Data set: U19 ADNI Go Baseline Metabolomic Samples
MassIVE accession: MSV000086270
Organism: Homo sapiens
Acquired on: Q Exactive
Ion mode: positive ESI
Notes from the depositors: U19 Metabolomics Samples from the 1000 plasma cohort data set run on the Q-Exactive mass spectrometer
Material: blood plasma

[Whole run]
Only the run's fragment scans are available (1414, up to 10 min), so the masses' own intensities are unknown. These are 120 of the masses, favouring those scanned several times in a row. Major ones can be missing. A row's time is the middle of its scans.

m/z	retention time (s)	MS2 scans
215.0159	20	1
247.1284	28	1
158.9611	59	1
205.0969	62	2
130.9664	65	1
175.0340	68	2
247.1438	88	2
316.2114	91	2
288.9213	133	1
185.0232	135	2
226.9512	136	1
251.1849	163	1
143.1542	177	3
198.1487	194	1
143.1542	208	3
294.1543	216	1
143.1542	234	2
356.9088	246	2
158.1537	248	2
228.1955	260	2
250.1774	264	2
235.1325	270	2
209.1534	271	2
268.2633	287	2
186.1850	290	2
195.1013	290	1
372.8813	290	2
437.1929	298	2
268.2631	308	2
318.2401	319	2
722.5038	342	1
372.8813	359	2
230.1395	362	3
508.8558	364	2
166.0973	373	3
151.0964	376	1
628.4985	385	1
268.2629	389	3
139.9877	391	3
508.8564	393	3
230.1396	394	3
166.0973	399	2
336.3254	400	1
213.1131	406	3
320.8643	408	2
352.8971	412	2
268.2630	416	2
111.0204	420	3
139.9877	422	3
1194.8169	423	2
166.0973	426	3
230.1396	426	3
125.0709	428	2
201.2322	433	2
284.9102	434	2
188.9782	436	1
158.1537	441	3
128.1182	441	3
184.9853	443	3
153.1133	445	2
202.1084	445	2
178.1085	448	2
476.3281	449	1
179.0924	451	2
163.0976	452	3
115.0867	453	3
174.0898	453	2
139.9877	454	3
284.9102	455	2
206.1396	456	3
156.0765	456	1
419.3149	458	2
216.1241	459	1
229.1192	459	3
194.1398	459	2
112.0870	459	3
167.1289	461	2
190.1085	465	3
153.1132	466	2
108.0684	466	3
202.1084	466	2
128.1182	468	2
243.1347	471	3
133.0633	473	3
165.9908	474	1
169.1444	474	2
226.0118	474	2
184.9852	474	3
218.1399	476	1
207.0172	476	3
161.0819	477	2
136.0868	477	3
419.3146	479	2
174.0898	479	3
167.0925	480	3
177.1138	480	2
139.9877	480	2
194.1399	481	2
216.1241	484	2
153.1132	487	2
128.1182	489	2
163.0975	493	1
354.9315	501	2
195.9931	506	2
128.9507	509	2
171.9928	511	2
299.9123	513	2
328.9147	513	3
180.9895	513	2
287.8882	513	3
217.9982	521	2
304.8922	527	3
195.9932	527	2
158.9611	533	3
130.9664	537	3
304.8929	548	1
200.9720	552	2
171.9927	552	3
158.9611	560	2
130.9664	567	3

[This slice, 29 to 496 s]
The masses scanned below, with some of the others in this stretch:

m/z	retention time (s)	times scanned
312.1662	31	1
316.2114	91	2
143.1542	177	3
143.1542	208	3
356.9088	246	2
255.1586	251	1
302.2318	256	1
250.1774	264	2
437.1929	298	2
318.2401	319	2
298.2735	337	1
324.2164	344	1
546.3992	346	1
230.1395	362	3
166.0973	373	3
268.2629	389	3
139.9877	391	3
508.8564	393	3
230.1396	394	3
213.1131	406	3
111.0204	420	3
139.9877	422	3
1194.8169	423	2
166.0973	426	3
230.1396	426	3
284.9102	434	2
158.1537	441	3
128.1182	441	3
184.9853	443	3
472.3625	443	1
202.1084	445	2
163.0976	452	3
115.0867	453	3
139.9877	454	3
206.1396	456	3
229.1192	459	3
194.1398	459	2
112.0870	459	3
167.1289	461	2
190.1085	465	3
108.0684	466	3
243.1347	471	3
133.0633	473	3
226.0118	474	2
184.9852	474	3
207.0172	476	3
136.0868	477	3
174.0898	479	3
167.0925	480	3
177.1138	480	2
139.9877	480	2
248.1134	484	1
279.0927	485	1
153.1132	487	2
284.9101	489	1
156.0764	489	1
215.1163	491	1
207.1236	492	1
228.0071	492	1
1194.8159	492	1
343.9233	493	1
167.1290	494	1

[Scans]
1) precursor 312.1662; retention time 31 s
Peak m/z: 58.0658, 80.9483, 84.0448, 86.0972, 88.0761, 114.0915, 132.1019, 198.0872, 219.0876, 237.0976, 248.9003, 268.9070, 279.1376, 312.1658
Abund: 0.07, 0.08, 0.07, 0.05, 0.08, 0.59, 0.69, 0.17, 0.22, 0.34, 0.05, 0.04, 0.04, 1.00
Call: Formula C13H21N5O4, ion [M+H]+. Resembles Xanthinol (CN(CCO)CC(O)Cn1cnc2c1c(=O)n(C)c(=O)n2C) but not peak for peak; possibly an isomer. (Organoheterocyclic compounds > Imidazopyrimidines).
Peak formulas, by exact mass:
312.1658 C13H22N5O4+ precursor
237.0976 C10H13N4O3+ loss of C3H9NO
219.0876 C10H11N4O2+
198.0872 C8H12N3O3+
132.1019 C6H14NO2+
114.0915 C6H12NO+
88.0761 C4H10NO+
86.0972 C5H12N+
84.0448 C4H6NO+
58.0658 C3H8N+

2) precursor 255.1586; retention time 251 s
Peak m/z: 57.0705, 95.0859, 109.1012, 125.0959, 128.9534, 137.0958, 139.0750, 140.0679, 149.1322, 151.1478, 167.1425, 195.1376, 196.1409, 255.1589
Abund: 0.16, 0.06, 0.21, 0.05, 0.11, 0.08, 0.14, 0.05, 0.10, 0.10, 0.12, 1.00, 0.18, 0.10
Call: Ion formula C14H23O4+; adduct and structure open.
Peak formulas, by exact mass:
255.1589 C14H23O4+ precursor
195.1376 C12H19O2+ loss of C2H4O2
167.1425 C11H19O+ loss of C3H4O3
151.1478 C11H19+
149.1322 C11H17+
139.0750 C8H11O2+
137.0958 C9H13O+
125.0959 C8H13O+
109.1012 C8H13+
95.0859 C7H11+
57.0705 C4H9+

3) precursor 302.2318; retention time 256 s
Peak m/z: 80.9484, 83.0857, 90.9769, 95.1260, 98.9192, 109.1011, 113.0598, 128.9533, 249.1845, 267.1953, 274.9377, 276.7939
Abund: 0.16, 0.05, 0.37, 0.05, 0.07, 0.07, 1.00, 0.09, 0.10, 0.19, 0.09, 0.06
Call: C16H32NO4+; most likely C16H28O4 as [M+NH4]+. No structure assigned.
Peak formulas, by exact mass:
267.1953 C16H27O3+ loss of H2O + NH3
249.1845 C16H25O2+ loss of 2 H2O + NH3
113.0598 C6H9O2+
109.1011 C8H13+
83.0857 C6H11+

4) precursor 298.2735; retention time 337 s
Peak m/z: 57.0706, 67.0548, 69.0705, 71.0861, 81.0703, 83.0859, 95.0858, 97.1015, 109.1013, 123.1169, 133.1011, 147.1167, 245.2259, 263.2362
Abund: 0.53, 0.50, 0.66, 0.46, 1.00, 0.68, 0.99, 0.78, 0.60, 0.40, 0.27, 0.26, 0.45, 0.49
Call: Ion formula C18H36NO2+; adduct and structure open.
Peak formulas, by exact mass:
263.2362 C18H31O+ loss of H2O + NH3
245.2259 C18H29+ loss of 2 H2O + NH3
147.1167 C11H15+
133.1011 C10H13+
123.1169 C9H15+
109.1013 C8H13+
97.1015 C7H13+
95.0858 C7H11+
83.0859 C6H11+
81.0703 C6H9+
71.0861 C5H11+
69.0705 C5H9+
67.0548 C5H7+
57.0706 C4H9+

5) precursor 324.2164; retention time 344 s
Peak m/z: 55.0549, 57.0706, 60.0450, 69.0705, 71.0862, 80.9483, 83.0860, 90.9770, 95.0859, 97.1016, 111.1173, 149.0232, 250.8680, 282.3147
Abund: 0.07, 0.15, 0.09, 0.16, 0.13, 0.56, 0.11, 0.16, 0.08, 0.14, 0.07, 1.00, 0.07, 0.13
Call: C18H30NO4+; most likely C18H26O4 as [M+NH4]+. No structure assigned. Likely class: Benzene and substituted derivatives.
Structure candidates for C18H26O4 [M+NH4]+, most likely first:
Dipentyl phthalate, CCCCCOC(=O)c1ccccc1C(=O)OCCCCC (0.14)
Monoisodecyl phthalate, CC(C)CCCCCCCOC(=O)c1ccccc1C(=O)O (0.03)
other (0.83)
Peak formulas, by exact mass:
149.0232 C8H5O3+
111.1173 C8H15+
97.1016 C7H13+
95.0859 C7H11+
83.0860 C6H11+
71.0862 C5H11+
69.0705 C5H9+
57.0706 C4H9+
55.0549 C4H7+

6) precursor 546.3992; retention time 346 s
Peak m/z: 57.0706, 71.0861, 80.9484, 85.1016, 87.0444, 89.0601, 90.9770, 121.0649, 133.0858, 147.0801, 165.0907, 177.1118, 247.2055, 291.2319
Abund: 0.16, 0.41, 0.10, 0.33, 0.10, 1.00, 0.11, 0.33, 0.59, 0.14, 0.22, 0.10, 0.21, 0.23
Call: C29H56NO8+; most likely C29H52O8 as [M+NH4]+. No structure assigned. Likely class: Phenol ethers.
Structure candidates for C29H52O8 [M+NH4]+, most likely first:
CCCCCCCCCc1ccc(OCCOCCOCCOCCOCCOCCOCCO)cc1 (0.49)
CCCCCCC(C)(C)c1ccc(OCCOCCOCCOCCOCCOCCOCCO)cc1 (0.06)
CCC(C)CCC(CC)c1ccc(OCCOCCOCCOCCOCCOCCOCCO)cc1 (0.05)
CC(C)CCCCCCc1ccc(OCCOCCOCCOCCOCCOCCOCCO)cc1 (0.03)
other (0.37)
Peak formulas, by exact mass:
291.2319 C19H31O2+
247.2055 C17H27O+
165.0907 C10H13O2+
147.0801 C10H11O+
121.0649 C8H9O+
87.0444 C4H7O2+
85.1016 C6H13+
71.0861 C5H11+
57.0706 C4H9+

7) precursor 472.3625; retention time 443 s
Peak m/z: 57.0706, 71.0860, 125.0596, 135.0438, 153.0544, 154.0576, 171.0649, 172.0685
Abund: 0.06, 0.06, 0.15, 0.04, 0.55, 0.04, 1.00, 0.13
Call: C26H50NO6+; most likely C26H46O6 as [M+NH4]+. No structure assigned.
Peak formulas, by exact mass:
171.0649 C8H11O4+
153.0544 C8H9O3+
125.0596 C7H9O2+
71.0860 C5H11+
57.0706 C4H9+

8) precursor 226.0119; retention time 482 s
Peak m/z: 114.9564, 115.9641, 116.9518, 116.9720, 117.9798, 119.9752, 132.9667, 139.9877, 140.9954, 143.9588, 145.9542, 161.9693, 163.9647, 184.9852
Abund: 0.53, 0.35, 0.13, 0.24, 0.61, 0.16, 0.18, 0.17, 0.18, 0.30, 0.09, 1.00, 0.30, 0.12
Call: Likely inorganic or metal-containing ion.

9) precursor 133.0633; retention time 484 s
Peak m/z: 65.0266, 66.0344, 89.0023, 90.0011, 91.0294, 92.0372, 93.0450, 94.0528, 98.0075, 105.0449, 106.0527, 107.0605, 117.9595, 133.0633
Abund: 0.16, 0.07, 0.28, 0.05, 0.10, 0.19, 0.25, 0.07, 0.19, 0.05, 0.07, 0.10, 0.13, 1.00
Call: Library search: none. No confident formula. Precursor loses HCN to 106.0527. By mass alone: 105.0449 C6H5N2+, 93.0450 C5H5N2+, 91.0294 C5H3N2+.

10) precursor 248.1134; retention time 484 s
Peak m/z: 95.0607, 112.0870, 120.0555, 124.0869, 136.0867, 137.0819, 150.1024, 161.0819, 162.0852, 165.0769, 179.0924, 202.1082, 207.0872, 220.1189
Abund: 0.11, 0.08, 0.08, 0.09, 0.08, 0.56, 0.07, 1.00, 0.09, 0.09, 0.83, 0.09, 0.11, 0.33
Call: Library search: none. Tentative formulas, best first: C11H14N5O2+ 0.24. Precursor loses CO to 220.1189. By mass alone: 161.0819 C8H9N4+, 150.1024 C8H12N3+, 137.0819 C6H9N4+, 136.0867 C7H10N3+, 124.0869 C6H10N3+, 120.0555 C6H6N3+, 112.0870 C5H10N3+, 95.0607 C5H7N2+.

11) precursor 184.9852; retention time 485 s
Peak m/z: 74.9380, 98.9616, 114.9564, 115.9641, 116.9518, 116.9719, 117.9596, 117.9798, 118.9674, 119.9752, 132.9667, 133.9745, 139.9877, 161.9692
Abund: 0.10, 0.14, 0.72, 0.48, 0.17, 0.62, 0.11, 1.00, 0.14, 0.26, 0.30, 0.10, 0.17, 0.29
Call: Likely inorganic or metal-containing ion.

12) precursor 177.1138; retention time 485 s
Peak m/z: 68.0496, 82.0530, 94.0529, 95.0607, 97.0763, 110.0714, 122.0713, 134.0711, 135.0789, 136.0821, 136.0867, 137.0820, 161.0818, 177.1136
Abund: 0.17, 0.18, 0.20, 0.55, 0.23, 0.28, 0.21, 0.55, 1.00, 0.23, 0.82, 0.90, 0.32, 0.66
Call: Ion formula probably C9H13N4+. A better scan would help confirm this.
Peak formulas, by exact mass:
177.1136 C9H13N4+ precursor
161.0818 C8H9N4+ loss of CH4
137.0820 C6H9N4+ loss of C3H4
136.0867 C7H10N3+ loss of C2H3N
135.0789 C7H9N3+•
134.0711 C7H8N3+ loss of C2H5N
122.0713 C6H8N3+ loss of C3H5N
110.0714 C5H8N3+ loss of C4H5N
97.0763 C5H9N2+ loss of C4H4N2
95.0607 C5H7N2+ loss of C4H6N2
94.0529 C5H6N2+•
68.0496 C4H6N+

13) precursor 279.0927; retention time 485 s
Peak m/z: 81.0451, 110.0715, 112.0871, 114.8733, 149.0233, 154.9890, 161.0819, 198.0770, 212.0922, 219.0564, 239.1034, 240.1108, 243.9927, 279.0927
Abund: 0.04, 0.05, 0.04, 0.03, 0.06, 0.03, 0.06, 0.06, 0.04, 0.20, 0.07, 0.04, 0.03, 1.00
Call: Ion formula probably C18H16OP+. A better scan would help confirm this.

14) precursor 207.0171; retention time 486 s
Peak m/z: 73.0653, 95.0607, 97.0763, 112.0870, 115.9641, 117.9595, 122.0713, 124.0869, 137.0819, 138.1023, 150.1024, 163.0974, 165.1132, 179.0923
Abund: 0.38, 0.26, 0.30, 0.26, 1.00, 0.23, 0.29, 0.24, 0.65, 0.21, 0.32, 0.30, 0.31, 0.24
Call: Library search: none. No confident formula. By mass alone: 95.0607 C5H7N2+.

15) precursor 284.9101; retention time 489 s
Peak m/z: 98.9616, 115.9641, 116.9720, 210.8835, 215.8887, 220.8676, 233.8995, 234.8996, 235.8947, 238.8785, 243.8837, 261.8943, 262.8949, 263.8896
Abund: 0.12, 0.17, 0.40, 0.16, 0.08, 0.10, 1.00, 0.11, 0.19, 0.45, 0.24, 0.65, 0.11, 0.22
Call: Likely inorganic or metal-containing ion.

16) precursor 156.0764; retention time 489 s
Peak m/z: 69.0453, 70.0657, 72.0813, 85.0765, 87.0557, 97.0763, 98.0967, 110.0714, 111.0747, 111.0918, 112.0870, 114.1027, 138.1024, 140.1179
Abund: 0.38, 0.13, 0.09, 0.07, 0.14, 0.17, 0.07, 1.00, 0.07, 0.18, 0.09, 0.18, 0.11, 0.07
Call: Tentatively histidine, NC(Cc1c[nH]cn1)C(=O)O (C6H9N3O2, [M+H]+).
Structure candidates for C6H9N3O2 [M+H]+, most likely first:
histidine, NC(Cc1c[nH]cn1)C(=O)O (0.63)
other (0.37)
Peak formulas, by exact mass:
112.0870 C5H10N3+ loss of CO2
110.0714 C5H8N3+ loss of CH2O2
97.0763 C5H9N2+ loss of CHNO2
87.0557 C3H7N2O+ loss of C3H3NO
85.0765 C4H9N2+ loss of C2HNO2
72.0813 C4H10N+ loss of C2N2O2
70.0657 C4H8N+ loss of C2H2N2O2
69.0453 C3H5N2+ loss of C3H5NO2

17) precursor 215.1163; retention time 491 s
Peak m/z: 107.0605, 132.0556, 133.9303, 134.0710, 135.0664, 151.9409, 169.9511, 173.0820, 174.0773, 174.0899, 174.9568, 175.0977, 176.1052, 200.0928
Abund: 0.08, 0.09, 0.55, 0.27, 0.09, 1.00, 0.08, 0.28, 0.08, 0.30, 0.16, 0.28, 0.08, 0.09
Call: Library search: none. No confident formula. By mass alone: 174.0773 C8H8N5+, 173.0820 C9H9N4+, 107.0605 C6H7N2+.

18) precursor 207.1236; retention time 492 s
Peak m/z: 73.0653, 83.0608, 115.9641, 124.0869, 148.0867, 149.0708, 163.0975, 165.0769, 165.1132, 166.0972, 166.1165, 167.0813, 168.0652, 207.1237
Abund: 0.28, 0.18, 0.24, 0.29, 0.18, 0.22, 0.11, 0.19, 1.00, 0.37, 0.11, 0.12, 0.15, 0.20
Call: Ion formula probably C10H15N4O+.
Peak formulas, by exact mass:
207.1237 C10H15N4O+ precursor
166.0972 C8H12N3O+ loss of C2H3N
165.1132 C8H13N4+ loss of C2H2O
165.0769 C7H9N4O+ loss of C3H6
163.0975 C8H11N4+ loss of C2H4O
149.0708 C8H9N2O+ loss of C2H6N2
148.0867 C8H10N3+ loss of C2H5NO
124.0869 C6H10N3+ loss of C4H5NO
83.0608 C4H7N2+
73.0653 C4H9O+

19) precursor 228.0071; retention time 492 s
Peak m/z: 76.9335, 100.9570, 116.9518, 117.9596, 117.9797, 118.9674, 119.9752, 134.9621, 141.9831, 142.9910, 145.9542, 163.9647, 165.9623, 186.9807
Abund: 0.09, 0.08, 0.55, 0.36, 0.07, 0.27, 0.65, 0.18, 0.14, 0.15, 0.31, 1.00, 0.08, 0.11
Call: Likely inorganic or metal-containing ion.

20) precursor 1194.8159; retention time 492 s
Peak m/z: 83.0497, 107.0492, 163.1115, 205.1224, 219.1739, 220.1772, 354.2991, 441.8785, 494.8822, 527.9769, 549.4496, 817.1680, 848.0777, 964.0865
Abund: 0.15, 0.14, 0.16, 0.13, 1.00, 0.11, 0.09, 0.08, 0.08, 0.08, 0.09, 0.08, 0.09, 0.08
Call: Ion formula probably C73H112NO12+. Likely class: Carboxylic acids and derivatives.
Peak formulas, by exact mass:
219.1739 C15H23O+
205.1224 C13H17O2+
163.1115 C11H15O+
107.0492 C7H7O+
83.0497 C5H7O+

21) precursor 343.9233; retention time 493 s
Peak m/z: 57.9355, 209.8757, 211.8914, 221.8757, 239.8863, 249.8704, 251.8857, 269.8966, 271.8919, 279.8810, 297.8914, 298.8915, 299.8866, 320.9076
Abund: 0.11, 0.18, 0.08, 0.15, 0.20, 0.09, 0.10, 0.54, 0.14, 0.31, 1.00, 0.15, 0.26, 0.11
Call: Likely inorganic or metal-containing ion.

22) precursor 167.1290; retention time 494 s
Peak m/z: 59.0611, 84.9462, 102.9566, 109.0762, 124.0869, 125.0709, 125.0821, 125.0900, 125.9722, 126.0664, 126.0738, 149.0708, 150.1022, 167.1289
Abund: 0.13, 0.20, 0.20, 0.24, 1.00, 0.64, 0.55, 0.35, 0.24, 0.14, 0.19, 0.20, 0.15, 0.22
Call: C8H15N4+; most likely C8H14N4 as [M+H]+. No structure assigned.

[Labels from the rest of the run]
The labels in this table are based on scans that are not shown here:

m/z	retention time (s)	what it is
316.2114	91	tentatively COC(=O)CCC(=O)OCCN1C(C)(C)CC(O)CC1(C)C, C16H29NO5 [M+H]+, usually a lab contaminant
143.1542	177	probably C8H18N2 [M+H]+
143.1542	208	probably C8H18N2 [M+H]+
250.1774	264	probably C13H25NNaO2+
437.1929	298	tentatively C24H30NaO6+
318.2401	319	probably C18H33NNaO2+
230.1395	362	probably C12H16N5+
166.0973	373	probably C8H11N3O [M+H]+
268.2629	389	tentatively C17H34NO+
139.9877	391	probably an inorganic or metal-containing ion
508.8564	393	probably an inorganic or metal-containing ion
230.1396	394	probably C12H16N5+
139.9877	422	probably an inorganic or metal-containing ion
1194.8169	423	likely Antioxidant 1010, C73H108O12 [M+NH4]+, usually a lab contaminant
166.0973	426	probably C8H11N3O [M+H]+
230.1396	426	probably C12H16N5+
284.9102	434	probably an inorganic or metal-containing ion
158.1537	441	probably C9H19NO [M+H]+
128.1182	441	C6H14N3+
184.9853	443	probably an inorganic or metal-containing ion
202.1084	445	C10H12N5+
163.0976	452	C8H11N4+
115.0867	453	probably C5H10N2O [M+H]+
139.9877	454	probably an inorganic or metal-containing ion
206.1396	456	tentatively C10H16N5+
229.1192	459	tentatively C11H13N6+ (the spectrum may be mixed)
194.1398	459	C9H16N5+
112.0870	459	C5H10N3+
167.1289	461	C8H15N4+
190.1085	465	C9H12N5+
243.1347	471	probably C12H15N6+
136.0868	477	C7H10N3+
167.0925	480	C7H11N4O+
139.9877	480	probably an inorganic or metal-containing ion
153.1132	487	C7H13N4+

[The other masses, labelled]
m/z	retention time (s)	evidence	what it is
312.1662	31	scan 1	tentatively Xanthinol or an isomer, C13H21N5O4 [M+H]+
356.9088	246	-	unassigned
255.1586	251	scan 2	C14H23O4+
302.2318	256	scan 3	probably C16H28O4 [M+NH4]+
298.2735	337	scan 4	C18H36NO2+
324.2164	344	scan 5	probably C18H26O4 [M+NH4]+
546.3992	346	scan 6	probably C29H52O8 [M+NH4]+, in a PEG-type series, so probably a contaminant
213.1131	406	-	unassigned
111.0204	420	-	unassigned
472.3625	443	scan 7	probably C26H46O6 [M+NH4]+
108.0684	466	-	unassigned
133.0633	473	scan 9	unassigned
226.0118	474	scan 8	probably an inorganic or metal-containing ion
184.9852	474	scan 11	probably an inorganic or metal-containing ion
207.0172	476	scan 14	unassigned
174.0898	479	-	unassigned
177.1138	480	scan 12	tentatively C9H13N4+
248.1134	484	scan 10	unassigned
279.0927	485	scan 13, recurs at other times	tentatively C18H16OP+ (perhaps background, or a peak's tail)
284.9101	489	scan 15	probably an inorganic or metal-containing ion
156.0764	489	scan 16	tentatively histidine, C6H9N3O2 [M+H]+
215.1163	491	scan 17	unassigned
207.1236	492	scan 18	tentatively C10H15N4O+
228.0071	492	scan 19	probably an inorganic or metal-containing ion
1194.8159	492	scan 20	tentatively C73H112NO12+
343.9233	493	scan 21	probably an inorganic or metal-containing ion
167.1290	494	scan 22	probably C8H14N4 [M+H]+